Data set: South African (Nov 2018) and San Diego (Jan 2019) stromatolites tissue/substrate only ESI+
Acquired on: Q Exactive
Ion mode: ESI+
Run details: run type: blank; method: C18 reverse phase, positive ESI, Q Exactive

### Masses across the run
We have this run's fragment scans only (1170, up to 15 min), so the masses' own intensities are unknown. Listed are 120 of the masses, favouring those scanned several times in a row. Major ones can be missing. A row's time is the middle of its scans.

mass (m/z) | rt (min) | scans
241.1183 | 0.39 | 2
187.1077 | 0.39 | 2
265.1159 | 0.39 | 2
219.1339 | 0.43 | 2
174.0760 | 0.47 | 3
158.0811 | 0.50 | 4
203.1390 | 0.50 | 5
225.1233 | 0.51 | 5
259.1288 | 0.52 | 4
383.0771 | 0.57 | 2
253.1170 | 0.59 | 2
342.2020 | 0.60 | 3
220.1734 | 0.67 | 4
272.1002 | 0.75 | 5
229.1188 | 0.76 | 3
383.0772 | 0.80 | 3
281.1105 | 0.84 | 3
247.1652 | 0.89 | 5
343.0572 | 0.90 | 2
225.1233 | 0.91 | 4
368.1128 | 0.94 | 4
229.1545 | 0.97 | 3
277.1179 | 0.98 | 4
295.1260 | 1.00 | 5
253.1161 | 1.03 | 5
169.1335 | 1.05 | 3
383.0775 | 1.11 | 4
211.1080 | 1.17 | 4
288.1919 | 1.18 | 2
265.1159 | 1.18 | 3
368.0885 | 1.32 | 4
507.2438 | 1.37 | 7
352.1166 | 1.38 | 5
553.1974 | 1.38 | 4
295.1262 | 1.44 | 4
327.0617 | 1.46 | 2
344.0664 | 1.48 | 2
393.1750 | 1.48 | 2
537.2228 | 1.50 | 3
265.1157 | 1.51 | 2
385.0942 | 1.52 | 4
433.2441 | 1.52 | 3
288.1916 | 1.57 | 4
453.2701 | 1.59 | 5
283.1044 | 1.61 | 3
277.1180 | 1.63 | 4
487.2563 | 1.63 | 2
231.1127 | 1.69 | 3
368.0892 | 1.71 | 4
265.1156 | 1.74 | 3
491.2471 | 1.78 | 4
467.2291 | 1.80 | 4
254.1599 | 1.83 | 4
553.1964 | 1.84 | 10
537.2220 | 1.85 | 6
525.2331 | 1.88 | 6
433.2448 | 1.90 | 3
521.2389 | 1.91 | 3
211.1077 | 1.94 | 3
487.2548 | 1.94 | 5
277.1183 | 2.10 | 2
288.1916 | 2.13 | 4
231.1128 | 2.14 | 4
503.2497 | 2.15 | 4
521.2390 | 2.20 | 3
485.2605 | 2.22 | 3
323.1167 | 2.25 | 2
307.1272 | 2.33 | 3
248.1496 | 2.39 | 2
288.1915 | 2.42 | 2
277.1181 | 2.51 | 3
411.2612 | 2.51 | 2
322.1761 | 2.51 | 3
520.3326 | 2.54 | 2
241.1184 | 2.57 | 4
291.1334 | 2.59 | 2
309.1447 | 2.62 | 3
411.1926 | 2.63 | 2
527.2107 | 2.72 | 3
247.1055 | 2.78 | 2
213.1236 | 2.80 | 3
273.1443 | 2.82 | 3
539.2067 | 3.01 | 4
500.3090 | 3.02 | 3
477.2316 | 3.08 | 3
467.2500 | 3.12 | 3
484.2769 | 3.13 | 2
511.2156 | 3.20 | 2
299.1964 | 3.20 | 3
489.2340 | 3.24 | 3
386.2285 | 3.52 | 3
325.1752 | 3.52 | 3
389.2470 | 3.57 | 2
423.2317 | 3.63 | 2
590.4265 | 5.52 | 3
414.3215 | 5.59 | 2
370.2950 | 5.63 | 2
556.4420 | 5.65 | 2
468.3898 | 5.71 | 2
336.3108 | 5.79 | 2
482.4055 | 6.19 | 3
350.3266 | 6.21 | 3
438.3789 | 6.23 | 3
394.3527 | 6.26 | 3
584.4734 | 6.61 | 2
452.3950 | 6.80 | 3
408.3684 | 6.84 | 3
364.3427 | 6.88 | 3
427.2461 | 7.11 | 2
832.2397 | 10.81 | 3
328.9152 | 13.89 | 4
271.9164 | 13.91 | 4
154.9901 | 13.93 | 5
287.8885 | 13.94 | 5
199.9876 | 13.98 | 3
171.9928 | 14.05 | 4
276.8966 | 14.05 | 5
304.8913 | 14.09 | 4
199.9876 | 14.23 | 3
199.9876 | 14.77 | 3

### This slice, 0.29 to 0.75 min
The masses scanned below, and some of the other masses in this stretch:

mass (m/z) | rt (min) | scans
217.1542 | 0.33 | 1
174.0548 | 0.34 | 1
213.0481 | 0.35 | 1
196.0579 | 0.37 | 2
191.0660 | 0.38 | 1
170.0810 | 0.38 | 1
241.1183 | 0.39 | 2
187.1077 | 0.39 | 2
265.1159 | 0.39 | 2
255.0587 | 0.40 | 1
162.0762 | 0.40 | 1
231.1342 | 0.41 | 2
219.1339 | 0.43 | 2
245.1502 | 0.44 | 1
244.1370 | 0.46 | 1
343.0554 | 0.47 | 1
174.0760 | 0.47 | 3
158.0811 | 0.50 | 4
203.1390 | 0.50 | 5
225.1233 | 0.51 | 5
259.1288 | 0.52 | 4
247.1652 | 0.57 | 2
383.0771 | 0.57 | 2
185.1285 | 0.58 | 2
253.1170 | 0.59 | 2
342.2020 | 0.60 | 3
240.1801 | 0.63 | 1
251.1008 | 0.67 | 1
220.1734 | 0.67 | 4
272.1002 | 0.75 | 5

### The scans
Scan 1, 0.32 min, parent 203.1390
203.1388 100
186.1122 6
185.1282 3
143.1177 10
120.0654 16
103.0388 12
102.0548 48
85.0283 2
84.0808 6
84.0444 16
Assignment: Composition C9H19N2O3+; not identified further. Estimated probability 1.00.
Fragment ions: 203.1388 precursor | 186.1122 C9H16NO3+ | 185.1282 C9H17N2O2+ | 143.1177 C7H15N2O+ | 120.0654 C4H10NO3+ | 103.0388 C4H7O3+ | 102.0548 C4H8NO2+ | 85.0283 C4H5O2+ | 84.0808 C5H10N+ | 84.0444 C4H6NO+

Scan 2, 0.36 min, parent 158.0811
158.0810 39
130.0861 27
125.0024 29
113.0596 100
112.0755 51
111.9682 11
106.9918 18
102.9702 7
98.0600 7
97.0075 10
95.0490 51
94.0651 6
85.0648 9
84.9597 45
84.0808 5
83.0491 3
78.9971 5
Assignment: Likely formula C7H11NO3 ([M+H]+, ion C7H12NO3+). Estimated probability 0.75.
Fragment ions: 158.0810 precursor | 130.0861 C6H12NO2+ | 113.0596 C6H9O2+ | 112.0755 C6H10NO+ | 98.0600 C5H8NO+ | 95.0490 C6H7O+ | 94.0651 C6H8N+ | 85.0648 C5H9O+ | 84.0808 C5H10N+

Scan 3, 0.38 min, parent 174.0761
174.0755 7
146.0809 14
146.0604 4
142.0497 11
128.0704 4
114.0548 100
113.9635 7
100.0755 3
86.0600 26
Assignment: Composition C7H12NO4+; not identified further. Estimated probability 1.00.
Fragment ions: 174.0755 precursor | 146.0809 C6H12NO3+ | 142.0497 C6H8NO3+ | 114.0548 C5H8NO2+ | 86.0600 C4H8NO+

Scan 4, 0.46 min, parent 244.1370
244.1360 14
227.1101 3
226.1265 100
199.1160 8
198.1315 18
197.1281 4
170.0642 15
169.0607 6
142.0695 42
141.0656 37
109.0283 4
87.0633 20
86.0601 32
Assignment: Ion formula probably C11H19N2O4+. What was isolated is the M+1 isotope of that ion.

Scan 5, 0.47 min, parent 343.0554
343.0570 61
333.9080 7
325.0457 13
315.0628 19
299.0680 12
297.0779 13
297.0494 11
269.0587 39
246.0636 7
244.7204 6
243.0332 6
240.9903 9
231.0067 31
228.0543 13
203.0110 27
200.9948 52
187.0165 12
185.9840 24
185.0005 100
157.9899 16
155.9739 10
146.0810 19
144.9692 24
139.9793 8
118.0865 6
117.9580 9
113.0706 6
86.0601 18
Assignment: Mass differences fit H2O to 325.0457, CH2O2 to 297.0494. By mass alone: 146.0810 C6H12NO3+, 118.0865 C5H12NO2+, 113.0706 C5H9N2O+, 86.0601 C4H8NO+. No formula scored well. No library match.

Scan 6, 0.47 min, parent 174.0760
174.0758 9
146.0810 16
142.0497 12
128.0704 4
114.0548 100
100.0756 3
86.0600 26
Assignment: Composition C7H12NO4+; not identified further. Estimated probability 1.00. Likely class: Carboxylic acids and derivatives.
Fragment ions: 174.0758 precursor | 146.0810 C6H12NO3+ | 142.0497 C6H8NO3+ | 128.0704 C6H10NO2+ | 114.0548 C5H8NO2+ | 86.0600 C4H8NO+

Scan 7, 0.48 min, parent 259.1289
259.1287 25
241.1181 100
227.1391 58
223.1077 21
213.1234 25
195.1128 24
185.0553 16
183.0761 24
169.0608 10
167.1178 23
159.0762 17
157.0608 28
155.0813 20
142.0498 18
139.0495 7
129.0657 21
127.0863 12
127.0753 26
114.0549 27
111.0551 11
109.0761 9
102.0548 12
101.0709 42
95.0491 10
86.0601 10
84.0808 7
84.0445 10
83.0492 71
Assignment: Composition C11H19N2O5+; not identified further. Estimated probability 0.99.
Fragment ions: 259.1287 precursor | 241.1181 C11H17N2O4+ | 223.1077 C11H15N2O3+ | 213.1234 C10H17N2O3+ | 195.1128 C10H15N2O2+ | 185.0553 C7H9N2O4+ | 183.0761 C8H11N2O3+ | 169.0608 C7H9N2O3+ | 167.1178 C9H15N2O+ | 159.0762 C6H11N2O3+ | 157.0608 C6H9N2O3+ | 155.0813 C7H11N2O2+ | 142.0498 C6H8NO3+ | 139.0495 C6H7N2O2+ | 129.0657 C5H9N2O2+ | 127.0863 C6H11N2O+ | 127.0753 C7H11O2+ | 114.0549 C5H8NO2+ | 111.0551 C5H7N2O+ | 109.0761 C6H9N2+ | 102.0548 C4H8NO2+ | 101.0709 C4H9N2O+ | 95.0491 C6H7O+ | 86.0601 C4H8NO+ | 84.0808 C5H10N+ | 84.0445 C4H6NO+ | 83.0492 C5H7O+

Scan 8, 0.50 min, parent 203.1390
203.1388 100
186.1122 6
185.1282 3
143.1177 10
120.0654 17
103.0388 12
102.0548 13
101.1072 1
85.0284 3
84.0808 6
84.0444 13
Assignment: Composition C9H19N2O3+; not identified further. Estimated probability 1.00.
Fragment ions: 203.1388 precursor | 186.1122 C9H16NO3+ | 185.1282 C9H17N2O2+ | 143.1177 C7H15N2O+ | 120.0654 C4H10NO3+ | 103.0388 C4H7O3+ | 102.0548 C4H8NO2+ | 101.1072 C5H13N2+ | 85.0284 C4H5O2+ | 84.0808 C5H10N+ | 84.0444 C4H6NO+

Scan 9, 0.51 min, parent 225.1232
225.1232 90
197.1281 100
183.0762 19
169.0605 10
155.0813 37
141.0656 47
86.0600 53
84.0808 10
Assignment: Composition C11H17N2O3+; not identified further. Estimated probability 1.00.
Fragment ions: 225.1232 precursor | 197.1281 C10H17N2O2+ | 183.0762 C8H11N2O3+ | 169.0605 C7H9N2O3+ | 155.0813 C7H11N2O2+ | 141.0656 C6H9N2O2+ | 86.0600 C4H8NO+ | 84.0808 C5H10N+

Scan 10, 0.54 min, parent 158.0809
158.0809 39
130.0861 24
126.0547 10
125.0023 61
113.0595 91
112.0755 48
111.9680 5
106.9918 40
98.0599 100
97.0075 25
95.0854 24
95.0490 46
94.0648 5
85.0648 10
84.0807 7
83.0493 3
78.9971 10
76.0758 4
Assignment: Composition C7H12NO3+; not identified further. A better scan would help confirm this. Estimated probability 0.97.
Fragment ions: 158.0809 precursor | 130.0861 C6H12NO2+ | 126.0547 C6H8NO2+ | 113.0595 C6H9O2+ | 112.0755 C6H10NO+ | 98.0599 C5H8NO+ | 95.0490 C6H7O+ | 94.0648 C6H8N+ | 85.0648 C5H9O+ | 84.0807 C5H10N+ | 76.0758 C3H10NO+

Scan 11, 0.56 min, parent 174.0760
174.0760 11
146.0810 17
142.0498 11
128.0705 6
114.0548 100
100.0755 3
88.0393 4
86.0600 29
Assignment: Composition C7H12NO4+; not identified further. Estimated probability 1.00.
Fragment ions: 174.0760 precursor | 146.0810 C6H12NO3+ | 142.0498 C6H8NO3+ | 128.0705 C6H10NO2+ | 114.0548 C5H8NO2+ | 88.0393 C3H6NO2+ | 86.0600 C4H8NO+

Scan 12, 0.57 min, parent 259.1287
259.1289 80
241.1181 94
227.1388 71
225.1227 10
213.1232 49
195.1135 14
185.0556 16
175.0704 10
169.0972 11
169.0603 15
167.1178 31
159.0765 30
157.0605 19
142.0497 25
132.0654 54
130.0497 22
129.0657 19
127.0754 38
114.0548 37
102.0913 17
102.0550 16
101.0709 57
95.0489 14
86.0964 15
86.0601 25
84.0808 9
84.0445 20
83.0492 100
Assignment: Composition C11H19N2O5+; not identified further. Estimated probability 0.99.
Fragment ions: 259.1289 precursor | 241.1181 C11H17N2O4+ | 213.1232 C10H17N2O3+ | 195.1135 C10H15N2O2+ | 185.0556 C7H9N2O4+ | 175.0704 C6H11N2O4+ | 169.0972 C8H13N2O2+ | 169.0603 C7H9N2O3+ | 167.1178 C9H15N2O+ | 159.0765 C6H11N2O3+ | 157.0605 C6H9N2O3+ | 142.0497 C6H8NO3+ | 132.0654 C5H10NO3+ | 130.0497 C5H8NO3+ | 129.0657 C5H9N2O2+ | 127.0754 C7H11O2+ | 114.0548 C5H8NO2+ | 102.0913 C5H12NO+ | 102.0550 C4H8NO2+ | 101.0709 C4H9N2O+ | 95.0489 C6H7O+ | 86.0964 C5H12N+ | 86.0601 C4H8NO+ | 84.0808 C5H10N+ | 84.0445 C4H6NO+ | 83.0492 C5H7O+

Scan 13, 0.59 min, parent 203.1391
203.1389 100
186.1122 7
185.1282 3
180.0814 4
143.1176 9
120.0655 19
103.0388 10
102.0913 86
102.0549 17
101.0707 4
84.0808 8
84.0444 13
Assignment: Composition C9H19N2O3+; not identified further. Estimated probability 0.99.
Fragment ions: 203.1389 precursor | 186.1122 C9H16NO3+ | 143.1176 C7H15N2O+ | 120.0655 C4H10NO3+ | 103.0388 C4H7O3+ | 102.0913 C5H12NO+ | 102.0549 C4H8NO2+ | 101.0707 C4H9N2O+ | 84.0808 C5H10N+ | 84.0444 C4H6NO+

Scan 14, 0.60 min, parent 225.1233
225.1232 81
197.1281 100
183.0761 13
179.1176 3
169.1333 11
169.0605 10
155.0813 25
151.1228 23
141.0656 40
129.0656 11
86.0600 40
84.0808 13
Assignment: Composition C11H17N2O3+; not identified further. Estimated probability 1.00.
Fragment ions: 225.1232 precursor | 197.1281 C10H17N2O2+ | 183.0761 C8H11N2O3+ | 169.1333 C9H17N2O+ | 169.0605 C7H9N2O3+ | 155.0813 C7H11N2O2+ | 151.1228 C9H15N2+ | 141.0656 C6H9N2O2+ | 129.0656 C5H9N2O2+ | 86.0600 C4H8NO+ | 84.0808 C5H10N+

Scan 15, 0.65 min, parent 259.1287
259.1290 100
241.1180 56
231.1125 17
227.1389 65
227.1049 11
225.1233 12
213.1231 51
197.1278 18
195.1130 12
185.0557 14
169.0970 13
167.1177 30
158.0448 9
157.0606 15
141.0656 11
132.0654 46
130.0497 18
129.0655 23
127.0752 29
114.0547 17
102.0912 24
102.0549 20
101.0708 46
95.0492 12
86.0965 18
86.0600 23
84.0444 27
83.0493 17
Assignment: Composition C11H19N2O5+; not identified further. Estimated probability 0.99.
Fragment ions: 259.1290 precursor | 241.1180 C11H17N2O4+ | 213.1231 C10H17N2O3+ | 197.1278 C10H17N2O2+ | 195.1130 C10H15N2O2+ | 185.0557 C7H9N2O4+ | 169.0970 C8H13N2O2+ | 167.1177 C9H15N2O+ | 158.0448 C6H8NO4+ | 157.0606 C6H9N2O3+ | 141.0656 C6H9N2O2+ | 132.0654 C5H10NO3+ | 130.0497 C5H8NO3+ | 129.0655 C5H9N2O2+ | 127.0752 C7H11O2+ | 114.0547 C5H8NO2+ | 102.0912 C5H12NO+ | 102.0549 C4H8NO2+ | 101.0708 C4H9N2O+ | 95.0492 C6H7O+ | 86.0965 C5H12N+ | 86.0600 C4H8NO+ | 84.0444 C4H6NO+ | 83.0493 C5H7O+

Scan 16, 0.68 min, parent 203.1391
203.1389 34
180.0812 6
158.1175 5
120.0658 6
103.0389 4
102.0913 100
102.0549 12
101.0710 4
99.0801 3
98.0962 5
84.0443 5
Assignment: Composition C9H19N2O3+; not identified further. Estimated probability 0.99.
Fragment ions: 203.1389 precursor | 158.1175 C8H16NO2+ | 120.0658 C4H10NO3+ | 102.0913 C5H12NO+ | 102.0549 C4H8NO2+ | 98.0962 C6H12N+ | 84.0443 C4H6NO+

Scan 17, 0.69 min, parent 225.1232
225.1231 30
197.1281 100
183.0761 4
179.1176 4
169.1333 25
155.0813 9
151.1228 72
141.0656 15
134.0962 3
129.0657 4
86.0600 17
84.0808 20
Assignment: Composition C11H17N2O3+; not identified further. Estimated probability 1.00.
Fragment ions: 225.1231 precursor | 197.1281 C10H17N2O2+ | 183.0761 C8H11N2O3+ | 179.1176 C10H15N2O+ | 169.1333 C9H17N2O+ | 155.0813 C7H11N2O2+ | 151.1228 C9H15N2+ | 141.0656 C6H9N2O2+ | 86.0600 C4H8NO+ | 84.0808 C5H10N+

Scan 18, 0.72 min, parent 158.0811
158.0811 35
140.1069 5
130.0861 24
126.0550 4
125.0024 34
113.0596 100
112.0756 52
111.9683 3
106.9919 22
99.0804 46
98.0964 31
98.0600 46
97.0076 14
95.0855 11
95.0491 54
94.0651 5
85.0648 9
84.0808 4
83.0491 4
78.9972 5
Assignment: Likely formula C7H11NO3 ([M+H]+, ion C7H12NO3+). Estimated probability 0.74.
Fragment ions: 158.0811 precursor | 130.0861 C6H12NO2+ | 113.0596 C6H9O2+ | 112.0756 C6H10NO+ | 99.0804 C6H11O+ | 98.0600 C5H8NO+ | 95.0491 C6H7O+ | 94.0651 C6H8N+ | 85.0648 C5H9O+ | 84.0808 C5H10N+

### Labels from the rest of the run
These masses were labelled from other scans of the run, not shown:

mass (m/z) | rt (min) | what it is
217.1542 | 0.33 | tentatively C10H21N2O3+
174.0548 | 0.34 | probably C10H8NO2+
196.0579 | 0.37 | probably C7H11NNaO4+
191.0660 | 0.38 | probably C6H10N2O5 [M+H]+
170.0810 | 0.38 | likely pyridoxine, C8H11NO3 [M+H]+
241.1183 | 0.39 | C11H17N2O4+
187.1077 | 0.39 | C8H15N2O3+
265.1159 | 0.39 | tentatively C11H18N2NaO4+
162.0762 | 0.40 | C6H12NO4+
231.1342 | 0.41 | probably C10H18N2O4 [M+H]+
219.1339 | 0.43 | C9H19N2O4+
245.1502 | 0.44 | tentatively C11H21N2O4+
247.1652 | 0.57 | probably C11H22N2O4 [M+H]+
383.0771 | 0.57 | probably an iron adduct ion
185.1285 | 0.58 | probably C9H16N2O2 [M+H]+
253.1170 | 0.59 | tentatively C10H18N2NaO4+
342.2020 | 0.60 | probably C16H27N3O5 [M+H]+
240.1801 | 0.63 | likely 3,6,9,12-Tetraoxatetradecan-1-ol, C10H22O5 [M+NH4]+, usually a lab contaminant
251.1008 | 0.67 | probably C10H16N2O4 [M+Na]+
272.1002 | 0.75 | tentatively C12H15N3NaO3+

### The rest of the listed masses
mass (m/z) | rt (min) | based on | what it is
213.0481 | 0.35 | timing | probably [M+Na]+ of the molecule that gives 191.0660 (C6H10N2O5)
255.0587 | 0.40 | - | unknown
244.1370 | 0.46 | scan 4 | perhaps an isotope peak of C11H19N2O4+
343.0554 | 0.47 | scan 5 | unknown
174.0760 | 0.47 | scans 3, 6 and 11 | C7H12NO4+
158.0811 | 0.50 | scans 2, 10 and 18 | probably C7H11NO3 [M+H]+
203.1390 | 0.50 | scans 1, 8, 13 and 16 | C9H19N2O3+
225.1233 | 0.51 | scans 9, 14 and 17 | C11H17N2O3+
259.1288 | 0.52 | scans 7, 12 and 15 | C11H19N2O5+
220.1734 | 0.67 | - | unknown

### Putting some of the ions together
- At 0.38 min, 2 masses probably come from one molecule, C6H10N2O5: 191.0660 [M+H]+ and 213.0481 [M+Na]+.